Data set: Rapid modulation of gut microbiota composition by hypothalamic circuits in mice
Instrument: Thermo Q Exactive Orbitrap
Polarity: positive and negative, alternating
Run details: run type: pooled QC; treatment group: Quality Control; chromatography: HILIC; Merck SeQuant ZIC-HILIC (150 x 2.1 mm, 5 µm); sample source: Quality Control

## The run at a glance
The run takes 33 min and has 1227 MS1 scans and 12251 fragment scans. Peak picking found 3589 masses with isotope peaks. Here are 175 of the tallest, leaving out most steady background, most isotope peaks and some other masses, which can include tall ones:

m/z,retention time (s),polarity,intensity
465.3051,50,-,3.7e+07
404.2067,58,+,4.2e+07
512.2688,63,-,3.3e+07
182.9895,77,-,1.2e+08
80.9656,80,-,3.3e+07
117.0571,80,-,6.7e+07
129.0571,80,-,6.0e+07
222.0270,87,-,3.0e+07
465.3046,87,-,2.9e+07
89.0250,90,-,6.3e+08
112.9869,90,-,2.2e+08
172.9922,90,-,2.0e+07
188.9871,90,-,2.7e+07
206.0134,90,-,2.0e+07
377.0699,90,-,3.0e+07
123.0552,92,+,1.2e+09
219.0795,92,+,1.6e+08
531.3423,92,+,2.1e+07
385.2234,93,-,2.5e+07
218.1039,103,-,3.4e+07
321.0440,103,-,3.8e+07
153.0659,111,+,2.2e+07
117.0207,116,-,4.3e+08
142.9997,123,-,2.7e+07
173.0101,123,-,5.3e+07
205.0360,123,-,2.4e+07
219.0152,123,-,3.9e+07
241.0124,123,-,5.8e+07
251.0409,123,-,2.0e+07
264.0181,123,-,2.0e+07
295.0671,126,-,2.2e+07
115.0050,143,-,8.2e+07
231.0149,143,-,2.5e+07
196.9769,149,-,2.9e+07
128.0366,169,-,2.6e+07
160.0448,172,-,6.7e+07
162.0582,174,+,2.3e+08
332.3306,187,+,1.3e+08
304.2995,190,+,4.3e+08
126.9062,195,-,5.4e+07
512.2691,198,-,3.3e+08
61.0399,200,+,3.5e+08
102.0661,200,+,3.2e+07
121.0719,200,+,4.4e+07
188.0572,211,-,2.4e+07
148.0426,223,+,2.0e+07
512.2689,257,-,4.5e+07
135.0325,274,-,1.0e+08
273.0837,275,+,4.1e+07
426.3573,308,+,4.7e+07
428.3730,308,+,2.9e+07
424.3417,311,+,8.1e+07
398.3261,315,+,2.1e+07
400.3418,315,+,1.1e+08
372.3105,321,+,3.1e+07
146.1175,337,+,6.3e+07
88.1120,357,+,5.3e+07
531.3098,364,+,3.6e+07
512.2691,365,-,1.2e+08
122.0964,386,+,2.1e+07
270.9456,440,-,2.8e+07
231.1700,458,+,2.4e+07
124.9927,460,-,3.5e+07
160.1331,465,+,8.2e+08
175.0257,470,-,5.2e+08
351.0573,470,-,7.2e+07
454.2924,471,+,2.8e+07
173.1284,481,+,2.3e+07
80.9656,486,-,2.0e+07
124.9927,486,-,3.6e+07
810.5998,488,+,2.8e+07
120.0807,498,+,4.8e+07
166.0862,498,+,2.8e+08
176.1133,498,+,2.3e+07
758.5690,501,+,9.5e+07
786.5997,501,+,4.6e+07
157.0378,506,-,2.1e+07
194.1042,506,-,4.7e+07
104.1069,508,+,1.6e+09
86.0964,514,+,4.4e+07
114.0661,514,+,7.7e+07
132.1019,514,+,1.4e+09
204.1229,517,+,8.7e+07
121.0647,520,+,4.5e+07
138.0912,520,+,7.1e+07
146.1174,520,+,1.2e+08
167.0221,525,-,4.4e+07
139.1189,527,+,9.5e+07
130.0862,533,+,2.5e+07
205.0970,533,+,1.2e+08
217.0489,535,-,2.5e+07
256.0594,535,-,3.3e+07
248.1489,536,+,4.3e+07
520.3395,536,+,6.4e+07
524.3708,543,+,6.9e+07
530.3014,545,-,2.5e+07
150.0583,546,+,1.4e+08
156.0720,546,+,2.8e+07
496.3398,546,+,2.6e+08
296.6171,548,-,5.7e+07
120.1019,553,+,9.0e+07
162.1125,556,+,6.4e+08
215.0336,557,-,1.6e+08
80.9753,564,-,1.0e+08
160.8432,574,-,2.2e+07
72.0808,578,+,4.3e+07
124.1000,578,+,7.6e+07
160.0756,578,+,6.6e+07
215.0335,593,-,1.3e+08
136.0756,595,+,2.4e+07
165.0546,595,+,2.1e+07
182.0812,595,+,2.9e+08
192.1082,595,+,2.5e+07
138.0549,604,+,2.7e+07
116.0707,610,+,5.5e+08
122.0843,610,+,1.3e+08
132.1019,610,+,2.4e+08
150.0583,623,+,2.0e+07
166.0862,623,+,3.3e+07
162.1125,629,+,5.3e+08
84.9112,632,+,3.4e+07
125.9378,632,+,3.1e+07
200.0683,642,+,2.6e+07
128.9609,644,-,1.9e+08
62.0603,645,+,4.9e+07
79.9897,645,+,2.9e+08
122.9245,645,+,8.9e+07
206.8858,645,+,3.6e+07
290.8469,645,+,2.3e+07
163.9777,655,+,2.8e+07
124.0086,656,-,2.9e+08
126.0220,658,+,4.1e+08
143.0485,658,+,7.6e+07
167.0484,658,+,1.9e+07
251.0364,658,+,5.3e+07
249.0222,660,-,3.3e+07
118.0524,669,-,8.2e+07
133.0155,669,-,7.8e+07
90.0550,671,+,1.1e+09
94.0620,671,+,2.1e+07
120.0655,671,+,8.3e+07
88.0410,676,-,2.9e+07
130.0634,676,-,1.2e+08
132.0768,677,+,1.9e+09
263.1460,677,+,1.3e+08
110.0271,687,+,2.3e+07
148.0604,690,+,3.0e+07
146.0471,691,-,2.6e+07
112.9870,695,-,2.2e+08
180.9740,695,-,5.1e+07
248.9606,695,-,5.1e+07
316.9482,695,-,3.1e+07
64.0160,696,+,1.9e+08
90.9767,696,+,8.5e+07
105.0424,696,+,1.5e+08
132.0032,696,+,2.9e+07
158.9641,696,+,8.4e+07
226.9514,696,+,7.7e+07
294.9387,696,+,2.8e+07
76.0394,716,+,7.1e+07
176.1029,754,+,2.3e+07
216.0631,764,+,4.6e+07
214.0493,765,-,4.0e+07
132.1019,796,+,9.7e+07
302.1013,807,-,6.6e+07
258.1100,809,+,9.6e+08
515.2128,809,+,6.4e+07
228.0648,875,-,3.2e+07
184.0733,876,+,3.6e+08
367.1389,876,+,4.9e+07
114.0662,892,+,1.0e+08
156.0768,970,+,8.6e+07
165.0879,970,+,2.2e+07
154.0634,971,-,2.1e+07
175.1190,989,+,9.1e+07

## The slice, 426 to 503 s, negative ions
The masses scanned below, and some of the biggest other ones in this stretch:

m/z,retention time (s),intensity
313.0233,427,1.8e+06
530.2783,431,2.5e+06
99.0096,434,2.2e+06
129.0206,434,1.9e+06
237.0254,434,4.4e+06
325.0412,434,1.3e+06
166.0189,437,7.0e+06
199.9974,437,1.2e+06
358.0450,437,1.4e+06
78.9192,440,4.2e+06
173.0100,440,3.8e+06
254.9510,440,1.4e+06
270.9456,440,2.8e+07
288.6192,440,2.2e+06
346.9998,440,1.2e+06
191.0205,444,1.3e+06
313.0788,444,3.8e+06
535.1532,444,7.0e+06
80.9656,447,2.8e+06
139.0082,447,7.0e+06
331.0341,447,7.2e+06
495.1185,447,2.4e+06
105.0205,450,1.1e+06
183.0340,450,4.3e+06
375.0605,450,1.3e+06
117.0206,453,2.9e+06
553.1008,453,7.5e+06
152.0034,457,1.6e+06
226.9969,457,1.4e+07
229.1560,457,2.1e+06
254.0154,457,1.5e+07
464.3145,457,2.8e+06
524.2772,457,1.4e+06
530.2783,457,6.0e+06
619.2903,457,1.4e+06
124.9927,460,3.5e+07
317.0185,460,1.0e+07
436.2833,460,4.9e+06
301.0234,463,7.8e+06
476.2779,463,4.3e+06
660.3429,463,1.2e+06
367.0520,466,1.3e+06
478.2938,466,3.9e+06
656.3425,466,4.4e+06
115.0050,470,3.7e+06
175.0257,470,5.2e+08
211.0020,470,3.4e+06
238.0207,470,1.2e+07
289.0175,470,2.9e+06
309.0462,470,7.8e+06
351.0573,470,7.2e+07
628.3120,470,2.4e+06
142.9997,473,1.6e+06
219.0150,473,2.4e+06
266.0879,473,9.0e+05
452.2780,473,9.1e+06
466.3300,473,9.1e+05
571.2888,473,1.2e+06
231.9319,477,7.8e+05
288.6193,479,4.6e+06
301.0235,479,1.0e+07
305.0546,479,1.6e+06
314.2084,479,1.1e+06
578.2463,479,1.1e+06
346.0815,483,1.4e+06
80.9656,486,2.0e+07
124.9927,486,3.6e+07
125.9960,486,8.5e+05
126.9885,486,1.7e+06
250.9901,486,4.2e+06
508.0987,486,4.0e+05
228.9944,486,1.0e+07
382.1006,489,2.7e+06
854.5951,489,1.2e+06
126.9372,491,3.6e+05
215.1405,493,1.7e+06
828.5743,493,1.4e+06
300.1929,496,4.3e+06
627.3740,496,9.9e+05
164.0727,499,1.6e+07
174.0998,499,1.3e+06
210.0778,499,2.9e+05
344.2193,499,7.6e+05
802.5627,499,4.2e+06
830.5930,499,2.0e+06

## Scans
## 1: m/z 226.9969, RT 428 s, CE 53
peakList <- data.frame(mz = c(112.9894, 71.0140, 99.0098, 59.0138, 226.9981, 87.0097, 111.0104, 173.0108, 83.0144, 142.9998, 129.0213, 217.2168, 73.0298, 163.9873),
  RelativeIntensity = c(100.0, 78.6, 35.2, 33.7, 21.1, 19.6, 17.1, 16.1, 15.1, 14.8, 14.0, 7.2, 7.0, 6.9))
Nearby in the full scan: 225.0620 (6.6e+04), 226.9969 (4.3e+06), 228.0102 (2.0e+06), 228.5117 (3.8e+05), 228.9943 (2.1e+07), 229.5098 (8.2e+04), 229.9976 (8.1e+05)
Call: Mass differences fit H3PO4 to 129.0213. By mass alone: 73.0298 C3H5O2-, 71.0140 C3H3O2-, 59.0138 C2H3O2-. No confident formula. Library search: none.

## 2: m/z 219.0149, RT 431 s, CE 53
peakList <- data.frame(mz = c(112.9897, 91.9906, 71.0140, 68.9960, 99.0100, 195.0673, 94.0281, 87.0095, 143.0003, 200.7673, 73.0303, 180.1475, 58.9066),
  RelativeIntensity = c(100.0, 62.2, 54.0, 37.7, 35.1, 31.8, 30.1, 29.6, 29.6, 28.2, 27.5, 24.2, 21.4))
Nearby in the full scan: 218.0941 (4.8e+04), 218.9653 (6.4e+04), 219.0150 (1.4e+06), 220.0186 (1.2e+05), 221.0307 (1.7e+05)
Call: Best ion formula, uncertain: C7H7O8-. Much of the strong signal is not assigned to this ion.

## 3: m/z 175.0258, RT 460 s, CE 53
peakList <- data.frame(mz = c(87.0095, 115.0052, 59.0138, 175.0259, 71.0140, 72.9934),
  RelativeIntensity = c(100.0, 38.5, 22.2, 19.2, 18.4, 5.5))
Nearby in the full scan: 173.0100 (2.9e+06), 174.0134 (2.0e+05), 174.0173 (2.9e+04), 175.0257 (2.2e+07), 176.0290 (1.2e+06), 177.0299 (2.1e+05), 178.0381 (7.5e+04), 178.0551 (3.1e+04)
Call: Ion formula C6H7O6-; adduct and structure open. Confidence 0.90.
Annotated peaks: 175.0259 = C6H7O6- precursor; 87.0095 = C3H3O3- (C3H4O3 lost); 72.9934 = C2HO3- (C4H6O3 lost); 71.0140 = C3H3O2- (C3H4O4 lost); 59.0138 = C2H3O2- (C4H4O4 lost)

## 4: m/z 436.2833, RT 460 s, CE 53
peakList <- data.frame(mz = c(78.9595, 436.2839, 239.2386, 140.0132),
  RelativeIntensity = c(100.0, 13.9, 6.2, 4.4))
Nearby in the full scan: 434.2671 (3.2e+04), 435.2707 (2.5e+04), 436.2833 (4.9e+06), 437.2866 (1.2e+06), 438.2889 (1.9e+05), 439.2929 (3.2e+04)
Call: C21H43NO6P-; most likely C21H44NO6P as [M-H]-. No structure assigned. Confidence 1.00.
Annotated peaks: 436.2839 = C21H43NO6P- precursor; 239.2386 = C16H31O- (C5H12NO5P lost); 78.9595 = O3P-

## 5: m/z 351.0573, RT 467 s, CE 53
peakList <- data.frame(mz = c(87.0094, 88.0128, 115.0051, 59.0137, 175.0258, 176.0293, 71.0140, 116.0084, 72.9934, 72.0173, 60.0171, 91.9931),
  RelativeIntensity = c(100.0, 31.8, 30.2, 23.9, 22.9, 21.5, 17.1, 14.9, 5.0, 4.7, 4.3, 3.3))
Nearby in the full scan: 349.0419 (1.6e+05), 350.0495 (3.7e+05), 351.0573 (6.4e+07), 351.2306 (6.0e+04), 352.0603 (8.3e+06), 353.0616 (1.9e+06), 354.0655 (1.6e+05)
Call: Ion formula C12H15O12-; adduct and structure open. Confidence 1.00.
Annotated peaks: 175.0258 = C6H7O6- (C6H8O6 lost); 87.0094 = C3H3O3-; 72.9934 = C2HO3-; 71.0140 = C3H3O2-; 59.0137 = C2H3O2-

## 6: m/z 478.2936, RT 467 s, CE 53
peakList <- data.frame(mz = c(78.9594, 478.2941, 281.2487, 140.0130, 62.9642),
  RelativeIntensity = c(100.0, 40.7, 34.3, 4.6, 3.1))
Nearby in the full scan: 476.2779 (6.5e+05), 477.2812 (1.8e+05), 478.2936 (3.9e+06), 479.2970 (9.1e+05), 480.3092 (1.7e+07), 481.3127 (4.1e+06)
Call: [M-H]- of LPE 18:1, C23H46NO7P (rule-based lipid annotation).
Annotated peaks: 478.2941 = C23H45NO7P- precursor; 281.2487 = C18H33O2- (C5H12NO5P lost); 78.9594 = O3P-

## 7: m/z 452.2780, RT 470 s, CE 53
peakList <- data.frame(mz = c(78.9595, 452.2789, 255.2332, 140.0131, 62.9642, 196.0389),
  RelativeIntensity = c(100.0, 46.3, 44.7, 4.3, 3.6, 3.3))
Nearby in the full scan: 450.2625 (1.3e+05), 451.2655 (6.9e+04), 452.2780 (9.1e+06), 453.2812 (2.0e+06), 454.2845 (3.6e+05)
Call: Fragments are those of a lysophosphatidylethanolamine. Mass fits LPE 16:0, C21H44NO7P, as [M-H]-. The spectrum gives chain length, not branching or attachment site.
Annotated peaks: 452.2789 = C21H43NO7P- precursor; 255.2332 = C16H31O2- (C5H12NO5P lost); 78.9595 = O3P-

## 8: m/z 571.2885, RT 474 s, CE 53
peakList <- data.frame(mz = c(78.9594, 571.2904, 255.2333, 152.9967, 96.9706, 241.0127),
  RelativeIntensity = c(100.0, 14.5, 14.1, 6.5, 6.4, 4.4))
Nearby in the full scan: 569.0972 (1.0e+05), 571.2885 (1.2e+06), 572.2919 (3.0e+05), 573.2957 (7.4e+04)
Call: [M-H]- of LPI 16:0, C25H49O12P (rule-based lipid annotation).
Annotated peaks: 571.2904 = C25H48O12P- precursor; 255.2333 = C16H31O2-; 241.0127 = C6H10O8P-; 152.9967 = C3H6O5P-; 96.9706 = H2O4P-; 78.9594 = O3P-

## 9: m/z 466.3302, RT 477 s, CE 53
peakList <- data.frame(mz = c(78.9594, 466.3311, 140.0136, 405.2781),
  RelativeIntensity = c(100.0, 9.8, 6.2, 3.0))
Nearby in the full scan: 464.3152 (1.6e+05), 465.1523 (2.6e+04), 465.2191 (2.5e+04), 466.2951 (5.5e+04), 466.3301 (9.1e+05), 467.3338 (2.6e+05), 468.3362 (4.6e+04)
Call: Tentatively the lipid LPE O-18:0 (C23H50NO6P, [M-H]-). Confidence 0.66.
Annotated peaks: 466.3311 = C23H49NO6P- precursor; 78.9594 = O3P-

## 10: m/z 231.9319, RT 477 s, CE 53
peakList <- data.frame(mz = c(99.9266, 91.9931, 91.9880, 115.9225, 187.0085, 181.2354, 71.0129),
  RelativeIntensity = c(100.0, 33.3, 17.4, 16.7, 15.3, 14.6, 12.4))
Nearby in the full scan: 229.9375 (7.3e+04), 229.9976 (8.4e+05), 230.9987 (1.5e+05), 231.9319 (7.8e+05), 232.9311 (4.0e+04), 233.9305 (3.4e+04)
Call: Reads as inorganic or metal-containing ion. This scan alone may not settle the call. Confidence 0.78.

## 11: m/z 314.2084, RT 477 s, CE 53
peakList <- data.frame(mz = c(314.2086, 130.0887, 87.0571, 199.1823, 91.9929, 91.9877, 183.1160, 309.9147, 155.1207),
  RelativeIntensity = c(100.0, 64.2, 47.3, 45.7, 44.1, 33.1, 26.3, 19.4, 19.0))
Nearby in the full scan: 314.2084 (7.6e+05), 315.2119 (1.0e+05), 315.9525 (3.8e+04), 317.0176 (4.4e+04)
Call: Best ion formula, uncertain: C15H28N3O4-. This scan alone may not settle the call.

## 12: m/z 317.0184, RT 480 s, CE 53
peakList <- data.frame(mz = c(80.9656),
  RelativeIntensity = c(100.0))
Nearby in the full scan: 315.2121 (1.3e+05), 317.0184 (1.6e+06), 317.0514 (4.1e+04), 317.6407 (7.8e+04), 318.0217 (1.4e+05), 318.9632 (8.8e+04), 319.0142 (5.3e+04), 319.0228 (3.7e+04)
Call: Best ion formula, uncertain: C8H13O11S-. This scan alone may not settle the call. Confidence 0.75.
Annotated peaks: 80.9656 = HO3S-

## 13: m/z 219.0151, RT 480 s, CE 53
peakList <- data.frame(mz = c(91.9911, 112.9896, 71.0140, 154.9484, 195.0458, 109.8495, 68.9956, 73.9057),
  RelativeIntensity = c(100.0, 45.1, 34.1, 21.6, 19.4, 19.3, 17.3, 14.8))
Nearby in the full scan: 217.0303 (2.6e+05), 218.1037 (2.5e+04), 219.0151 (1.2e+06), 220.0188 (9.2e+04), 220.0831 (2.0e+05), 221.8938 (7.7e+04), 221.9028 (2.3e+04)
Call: Ion formula C7H7O8-; adduct and structure open. This scan alone may not settle the call. Much of the strong signal is not assigned to this ion.

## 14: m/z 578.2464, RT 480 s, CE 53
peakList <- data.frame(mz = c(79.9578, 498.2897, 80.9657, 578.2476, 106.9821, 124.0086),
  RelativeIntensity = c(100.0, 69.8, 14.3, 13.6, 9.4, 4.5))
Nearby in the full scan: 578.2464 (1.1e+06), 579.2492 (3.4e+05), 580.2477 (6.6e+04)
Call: Likely Taurochenodeoxycholic acid 3-sulfate, CC(CCC(=O)NCCS(=O)(=O)O)C1CCC2C3C(O)CC4CC(OS(=O)(=O)O)CCC4(C)C3CCC12C or a close isomer (C26H45NO9S2, [M-H]-). Confidence 0.75. Likely class: Steroids and steroid derivatives.
Structure candidates for C26H45NO9S2 [M-H]-, most likely first: Taurochenodeoxycholic acid 3-sulfate, CC(CCC(=O)NCCS(=O)(=O)O)C1CCC2C3C(O)CC4CC(OS(=O)(=O)O)CCC4(C)C3CCC12C 0.19; Taurochenodeoxycholic acid 7-sulfate, CC(CCC(=O)NCCS(=O)(=O)O)C1CCC2C3C(OS(=O)(=O)O)CC4CC(O)CCC4(C)C3CCC12C 0.18; taurodeoxycholic acid 3-sulfate, CC(CCC(=O)NCCS(=O)(=O)O)C1CCC2C3CCC4CC(OS(=O)(=O)O)CCC4(C)C3CC(O)C12C 0.11; none of these 0.52
Annotated peaks: 578.2476 = C26H44NO9S2- precursor; 498.2897 = C26H44NO6S- (SO3 lost); 80.9657 = HO3S-

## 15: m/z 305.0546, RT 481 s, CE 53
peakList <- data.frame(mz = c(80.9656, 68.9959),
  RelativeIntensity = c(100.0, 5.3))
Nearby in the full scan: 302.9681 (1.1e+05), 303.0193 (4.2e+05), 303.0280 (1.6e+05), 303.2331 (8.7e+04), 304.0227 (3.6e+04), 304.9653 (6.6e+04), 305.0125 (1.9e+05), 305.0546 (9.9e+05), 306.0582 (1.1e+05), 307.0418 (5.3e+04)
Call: Candidate ion formulas, none certain: C8H17O10S- 0.30. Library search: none.

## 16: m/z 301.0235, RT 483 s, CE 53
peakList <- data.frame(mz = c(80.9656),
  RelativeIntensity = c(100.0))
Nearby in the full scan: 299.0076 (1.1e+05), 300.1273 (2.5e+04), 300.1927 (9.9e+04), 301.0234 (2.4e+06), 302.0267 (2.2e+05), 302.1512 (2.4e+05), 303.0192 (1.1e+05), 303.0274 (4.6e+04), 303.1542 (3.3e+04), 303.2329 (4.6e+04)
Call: Best ion formula, uncertain: C8H13O10S-. Confidence 0.71.
Annotated peaks: 80.9656 = HO3S-

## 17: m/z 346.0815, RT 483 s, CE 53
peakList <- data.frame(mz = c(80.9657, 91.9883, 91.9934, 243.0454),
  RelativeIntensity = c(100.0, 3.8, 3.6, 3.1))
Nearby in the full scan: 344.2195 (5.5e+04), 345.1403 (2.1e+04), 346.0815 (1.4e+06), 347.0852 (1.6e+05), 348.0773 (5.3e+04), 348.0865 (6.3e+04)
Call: Candidate ion formulas, none certain: C10H20NO10S- 0.10. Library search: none.

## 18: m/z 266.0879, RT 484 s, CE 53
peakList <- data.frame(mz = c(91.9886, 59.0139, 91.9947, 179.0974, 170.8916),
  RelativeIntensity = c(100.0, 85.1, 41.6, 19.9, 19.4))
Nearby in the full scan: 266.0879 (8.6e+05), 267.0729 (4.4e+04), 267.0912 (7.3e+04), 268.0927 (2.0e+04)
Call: Ion formula C9H16NO8-; adduct and structure open. This scan alone may not settle the call. Much of the strong signal is not assigned to this ion.

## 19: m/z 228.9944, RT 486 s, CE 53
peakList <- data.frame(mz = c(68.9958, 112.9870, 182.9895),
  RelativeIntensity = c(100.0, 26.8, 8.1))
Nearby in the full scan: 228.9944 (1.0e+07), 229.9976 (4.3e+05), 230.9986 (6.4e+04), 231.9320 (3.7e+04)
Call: Best ion formula, uncertain: C4H3F6O4-. Confidence 0.84.
Annotated peaks: 182.9895 = C3HF6O2- (CH2O2 lost); 68.9958 = CF3- (C3H3F3O4 lost)

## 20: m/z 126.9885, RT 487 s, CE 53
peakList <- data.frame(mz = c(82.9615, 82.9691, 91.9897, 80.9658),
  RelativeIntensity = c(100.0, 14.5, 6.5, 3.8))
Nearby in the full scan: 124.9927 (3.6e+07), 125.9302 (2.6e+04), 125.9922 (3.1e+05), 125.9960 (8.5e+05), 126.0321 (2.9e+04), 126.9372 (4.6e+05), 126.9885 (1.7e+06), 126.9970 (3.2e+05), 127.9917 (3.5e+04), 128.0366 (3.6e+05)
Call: Reads as inorganic or metal-containing ion. Confidence 0.80.

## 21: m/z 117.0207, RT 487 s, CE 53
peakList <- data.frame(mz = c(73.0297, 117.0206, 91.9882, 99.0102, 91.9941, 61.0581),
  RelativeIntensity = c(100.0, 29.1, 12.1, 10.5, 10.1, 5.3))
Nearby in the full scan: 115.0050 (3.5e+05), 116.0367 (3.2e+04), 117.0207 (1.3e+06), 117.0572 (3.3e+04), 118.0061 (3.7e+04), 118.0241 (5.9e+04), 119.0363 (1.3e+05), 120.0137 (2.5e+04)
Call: Best ion formula, uncertain: C5HN4-. Another ion of the same compound would help confirm this.

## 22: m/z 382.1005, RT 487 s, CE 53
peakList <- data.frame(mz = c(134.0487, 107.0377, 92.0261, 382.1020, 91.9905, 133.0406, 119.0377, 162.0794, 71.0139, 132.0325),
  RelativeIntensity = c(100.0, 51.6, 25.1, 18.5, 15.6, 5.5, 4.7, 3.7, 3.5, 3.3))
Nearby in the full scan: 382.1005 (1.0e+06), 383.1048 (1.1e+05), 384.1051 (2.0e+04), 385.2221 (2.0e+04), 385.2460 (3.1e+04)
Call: Ion formula C14H16N5O8-; adduct and structure open. Confidence 1.00. Likely class: Purine nucleosides.
Structure candidates for C14H17N5O8 [M-H]-, most likely first: S-N6-succinyladenosine, O=C(O)CC(Nc1ncnc2c1ncn2C1OC(CO)C(O)C1O)C(=O)O 0.37; none of these 0.63
Annotated peaks: 382.1020 = C14H16N5O8- precursor; 134.0487 = C7H6N2O-•; 133.0406 = C7H5N2O-; 107.0377 = C6H5NO-•; 92.0261 = C4H2N3-

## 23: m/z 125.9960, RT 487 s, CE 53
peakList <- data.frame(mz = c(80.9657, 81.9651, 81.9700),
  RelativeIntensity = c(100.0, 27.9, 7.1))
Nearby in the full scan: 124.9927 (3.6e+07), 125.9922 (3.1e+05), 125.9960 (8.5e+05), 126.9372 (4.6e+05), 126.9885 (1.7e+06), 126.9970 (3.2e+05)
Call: Reads as inorganic or metal-containing ion. Confidence 0.80.

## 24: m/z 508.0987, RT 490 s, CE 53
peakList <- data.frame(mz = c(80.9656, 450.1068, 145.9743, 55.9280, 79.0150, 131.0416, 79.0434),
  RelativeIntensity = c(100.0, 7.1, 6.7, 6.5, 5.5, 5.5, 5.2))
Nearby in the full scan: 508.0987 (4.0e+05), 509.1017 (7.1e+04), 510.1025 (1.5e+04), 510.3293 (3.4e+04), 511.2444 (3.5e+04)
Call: Reads as inorganic or metal-containing ion. Confidence 0.65.

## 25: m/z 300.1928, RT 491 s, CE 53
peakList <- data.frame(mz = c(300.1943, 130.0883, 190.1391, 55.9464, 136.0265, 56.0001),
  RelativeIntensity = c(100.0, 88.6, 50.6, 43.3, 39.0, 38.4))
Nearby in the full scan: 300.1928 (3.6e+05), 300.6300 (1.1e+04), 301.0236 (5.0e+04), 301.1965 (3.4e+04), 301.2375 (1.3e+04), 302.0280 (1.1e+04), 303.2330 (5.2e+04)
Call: Ion formula C14H26N3O4-; adduct and structure open. This scan alone may not settle the call.

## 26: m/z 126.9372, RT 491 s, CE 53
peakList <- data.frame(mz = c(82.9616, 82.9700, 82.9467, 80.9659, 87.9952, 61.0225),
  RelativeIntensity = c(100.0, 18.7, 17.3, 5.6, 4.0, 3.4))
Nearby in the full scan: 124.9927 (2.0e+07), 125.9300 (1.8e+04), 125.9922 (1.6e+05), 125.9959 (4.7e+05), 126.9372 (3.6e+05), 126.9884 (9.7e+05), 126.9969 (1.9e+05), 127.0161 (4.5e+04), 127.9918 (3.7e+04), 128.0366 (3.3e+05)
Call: Reads as inorganic or metal-containing ion. Confidence 0.80. The spectrum may be mixed.

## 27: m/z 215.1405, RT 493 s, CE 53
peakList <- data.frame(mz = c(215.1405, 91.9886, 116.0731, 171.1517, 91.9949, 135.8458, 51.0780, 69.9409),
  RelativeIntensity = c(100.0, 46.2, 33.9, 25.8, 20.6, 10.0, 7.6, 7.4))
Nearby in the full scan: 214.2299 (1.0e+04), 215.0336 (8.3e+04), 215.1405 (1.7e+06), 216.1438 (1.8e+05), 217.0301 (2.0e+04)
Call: Best ion formula, uncertain: C10H19N2O3-.

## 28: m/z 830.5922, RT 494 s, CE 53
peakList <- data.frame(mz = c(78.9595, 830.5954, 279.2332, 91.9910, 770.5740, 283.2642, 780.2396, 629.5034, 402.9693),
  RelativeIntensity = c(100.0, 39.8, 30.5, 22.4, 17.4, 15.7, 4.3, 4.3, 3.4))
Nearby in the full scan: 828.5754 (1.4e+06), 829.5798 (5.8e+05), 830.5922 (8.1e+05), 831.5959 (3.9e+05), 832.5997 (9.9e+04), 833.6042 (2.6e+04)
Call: [M+HCOO]- of PC 18:0_18:2, C44H84NO8P (rule-based lipid annotation).
Annotated peaks: 830.5954 = C45H85NO10P- precursor; 283.2642 = C18H35O2-; 279.2332 = C18H31O2-; 78.9595 = O3P-

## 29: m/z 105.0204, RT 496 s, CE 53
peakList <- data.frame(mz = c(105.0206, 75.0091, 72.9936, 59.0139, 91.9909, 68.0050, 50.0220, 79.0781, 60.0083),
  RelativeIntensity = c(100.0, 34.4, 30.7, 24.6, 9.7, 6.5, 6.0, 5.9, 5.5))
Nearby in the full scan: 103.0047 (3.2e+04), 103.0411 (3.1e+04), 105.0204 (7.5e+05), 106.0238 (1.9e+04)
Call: Mass differences fit CH2O to 75.0091, CH4O to 72.9936, CH2O2 to 59.0139. By mass alone: 75.0091 C2H3O3-, 72.9936 C2HO3-, 59.0139 C2H3O2-. No confident formula. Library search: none.

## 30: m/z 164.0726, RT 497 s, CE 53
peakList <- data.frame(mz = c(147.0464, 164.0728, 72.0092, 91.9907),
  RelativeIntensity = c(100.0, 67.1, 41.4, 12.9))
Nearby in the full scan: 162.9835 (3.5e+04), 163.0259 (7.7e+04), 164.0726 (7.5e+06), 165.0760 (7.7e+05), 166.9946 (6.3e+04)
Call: Mass differences fit NH3 to 147.0464. By mass alone: 72.0092 C2H2NO2-. No confident formula. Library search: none.

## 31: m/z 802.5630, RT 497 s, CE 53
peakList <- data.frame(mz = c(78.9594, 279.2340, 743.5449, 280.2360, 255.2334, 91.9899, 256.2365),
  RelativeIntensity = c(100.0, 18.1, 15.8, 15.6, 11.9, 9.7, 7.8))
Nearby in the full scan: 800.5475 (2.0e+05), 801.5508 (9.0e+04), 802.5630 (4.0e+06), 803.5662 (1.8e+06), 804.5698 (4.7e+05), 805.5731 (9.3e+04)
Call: C43H81NO10P-; most likely C42H80NO8P as [M+HCOO]-. No structure assigned. Confidence 0.81. Likely class: Glycerophospholipids. This scan alone may not settle the call.
Annotated peaks: 279.2340 = C18H31O2-; 255.2334 = C16H31O2-; 78.9594 = O3P-

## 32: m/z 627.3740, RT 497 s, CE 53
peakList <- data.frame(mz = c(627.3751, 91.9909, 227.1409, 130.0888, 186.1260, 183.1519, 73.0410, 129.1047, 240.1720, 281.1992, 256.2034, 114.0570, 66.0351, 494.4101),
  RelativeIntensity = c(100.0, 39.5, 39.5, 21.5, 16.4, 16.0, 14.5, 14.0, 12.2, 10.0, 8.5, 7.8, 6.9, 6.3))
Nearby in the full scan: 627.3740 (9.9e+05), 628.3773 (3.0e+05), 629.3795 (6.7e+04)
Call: By mass alone: 73.0410 C2H5N2O-, 66.0351 C4H4N-. No confident formula. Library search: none.

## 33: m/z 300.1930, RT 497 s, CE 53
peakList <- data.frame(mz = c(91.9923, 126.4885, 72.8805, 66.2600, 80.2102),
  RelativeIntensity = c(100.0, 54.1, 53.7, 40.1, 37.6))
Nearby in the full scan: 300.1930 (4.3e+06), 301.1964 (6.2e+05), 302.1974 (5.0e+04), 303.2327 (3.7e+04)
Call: Ion formula C14H26N3O4-; adduct and structure open. This scan alone may not settle the call. Much of the strong signal is not assigned to this ion.

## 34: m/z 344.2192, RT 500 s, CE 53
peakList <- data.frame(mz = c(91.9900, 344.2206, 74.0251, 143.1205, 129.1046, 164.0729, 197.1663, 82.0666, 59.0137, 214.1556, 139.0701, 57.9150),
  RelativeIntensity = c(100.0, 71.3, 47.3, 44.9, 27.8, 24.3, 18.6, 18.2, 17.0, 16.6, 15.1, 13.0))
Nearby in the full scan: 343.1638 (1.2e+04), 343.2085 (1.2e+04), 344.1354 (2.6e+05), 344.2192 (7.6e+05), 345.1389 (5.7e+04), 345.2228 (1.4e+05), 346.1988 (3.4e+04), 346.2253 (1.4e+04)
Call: By mass alone: 82.0666 C5H8N-, 74.0251 C2H4NO2-, 59.0137 C2H3O2-. Commonly read as 74.0251 (glycinate), though other structures fit. No confident formula. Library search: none.

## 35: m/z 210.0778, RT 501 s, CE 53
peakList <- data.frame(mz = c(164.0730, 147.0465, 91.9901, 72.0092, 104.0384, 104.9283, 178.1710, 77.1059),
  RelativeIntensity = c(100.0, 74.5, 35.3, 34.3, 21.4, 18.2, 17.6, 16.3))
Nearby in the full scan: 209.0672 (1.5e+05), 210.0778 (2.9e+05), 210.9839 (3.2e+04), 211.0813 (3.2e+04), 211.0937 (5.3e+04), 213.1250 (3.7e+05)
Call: Mass differences fit CH2O2 to 164.0730. By mass alone: 72.0092 C2H2NO2-. No confident formula. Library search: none.

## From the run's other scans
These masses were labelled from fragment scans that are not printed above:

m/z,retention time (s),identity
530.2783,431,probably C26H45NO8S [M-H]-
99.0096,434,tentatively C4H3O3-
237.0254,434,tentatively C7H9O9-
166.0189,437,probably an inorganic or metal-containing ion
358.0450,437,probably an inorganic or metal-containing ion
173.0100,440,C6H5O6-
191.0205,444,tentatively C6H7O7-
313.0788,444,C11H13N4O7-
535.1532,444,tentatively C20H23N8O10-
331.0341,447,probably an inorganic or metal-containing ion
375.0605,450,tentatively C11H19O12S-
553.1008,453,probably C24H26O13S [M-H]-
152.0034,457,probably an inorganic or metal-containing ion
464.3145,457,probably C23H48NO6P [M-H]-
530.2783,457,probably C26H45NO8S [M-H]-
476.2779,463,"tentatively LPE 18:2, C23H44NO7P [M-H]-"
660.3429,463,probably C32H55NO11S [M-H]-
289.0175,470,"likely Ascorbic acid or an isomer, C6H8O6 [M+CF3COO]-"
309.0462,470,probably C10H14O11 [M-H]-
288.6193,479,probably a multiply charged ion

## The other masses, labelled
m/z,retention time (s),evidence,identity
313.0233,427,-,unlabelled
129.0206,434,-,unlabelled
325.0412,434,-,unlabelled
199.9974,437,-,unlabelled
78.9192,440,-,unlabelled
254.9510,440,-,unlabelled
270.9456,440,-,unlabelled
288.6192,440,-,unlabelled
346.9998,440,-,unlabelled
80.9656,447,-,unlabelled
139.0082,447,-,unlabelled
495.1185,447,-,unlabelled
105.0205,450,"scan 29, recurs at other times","unlabelled (perhaps background, or a peak's tail)"
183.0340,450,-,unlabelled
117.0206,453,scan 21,tentatively C5HN4-
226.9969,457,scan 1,unlabelled
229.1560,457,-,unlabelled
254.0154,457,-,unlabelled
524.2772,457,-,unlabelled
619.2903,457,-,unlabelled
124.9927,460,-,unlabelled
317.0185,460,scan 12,tentatively C8H13O11S-
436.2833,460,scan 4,probably C21H44NO6P [M-H]-
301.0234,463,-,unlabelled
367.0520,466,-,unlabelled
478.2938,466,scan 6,"LPE 18:1, C23H46NO7P [M-H]-"
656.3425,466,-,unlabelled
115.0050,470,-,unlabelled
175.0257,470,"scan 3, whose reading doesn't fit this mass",unlabelled
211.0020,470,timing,probably [M+Cl]- of the molecule that gives 289.0175 (likely Ascorbic acid or an isomer)
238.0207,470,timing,probably [M+NO3]- of the molecule that gives 289.0175 (likely Ascorbic acid or an isomer)
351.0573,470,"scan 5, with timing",probably [2M-H]- of the molecule that gives 289.0175 (likely Ascorbic acid or an isomer)
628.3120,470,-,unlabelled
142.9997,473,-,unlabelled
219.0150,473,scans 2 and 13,tentatively C7H7O8- (the spectrum may be mixed)
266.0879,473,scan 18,probably C9H16NO8- (the spectrum may be mixed)
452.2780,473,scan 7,"LPE 16:0, C21H44NO7P [M-H]-"
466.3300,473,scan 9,"tentatively LPE O-18:0, C23H50NO6P [M-H]-"
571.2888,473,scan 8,"LPI 16:0, C25H49O12P [M-H]-"
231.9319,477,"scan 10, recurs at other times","probably an inorganic or metal-containing ion (perhaps background, or a peak's tail)"
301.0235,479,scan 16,tentatively C8H13O10S-
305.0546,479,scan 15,unlabelled
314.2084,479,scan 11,tentatively C15H28N3O4-
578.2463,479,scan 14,"likely Taurochenodeoxycholic acid 3-sulfate or an isomer, C26H45NO9S2 [M-H]-"
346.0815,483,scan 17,unlabelled
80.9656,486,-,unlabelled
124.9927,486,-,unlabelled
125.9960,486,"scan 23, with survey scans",probably an isotope peak of 124.9927
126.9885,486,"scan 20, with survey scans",probably an isotope peak of 124.9927
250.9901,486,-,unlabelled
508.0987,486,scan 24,probably an inorganic or metal-containing ion
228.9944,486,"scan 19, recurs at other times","tentatively C4H3F6O4- (perhaps background, or a peak's tail)"
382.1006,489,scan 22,C14H16N5O8-
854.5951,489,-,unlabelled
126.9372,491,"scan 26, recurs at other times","probably an inorganic or metal-containing ion (perhaps background, or a peak's tail)"
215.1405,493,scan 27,tentatively C10H19N2O3-
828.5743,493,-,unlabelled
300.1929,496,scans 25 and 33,probably C14H26N3O4-
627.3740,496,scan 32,unlabelled
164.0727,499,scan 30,unlabelled
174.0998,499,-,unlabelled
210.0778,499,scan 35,unlabelled
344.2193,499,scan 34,unlabelled
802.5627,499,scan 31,probably C42H80NO8P [M+HCOO]-
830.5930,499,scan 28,"PC 18:0_18:2, C44H84NO8P [M+HCOO]-"

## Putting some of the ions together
- At 470 s, 4 masses probably come from one molecule, likely Ascorbic acid or an isomer (C6H8O6): 289.0175 [M+CF3COO]-, 211.0020 [M+Cl]-, 238.0207 [M+NO3]- and 351.0573 [2M-H]-.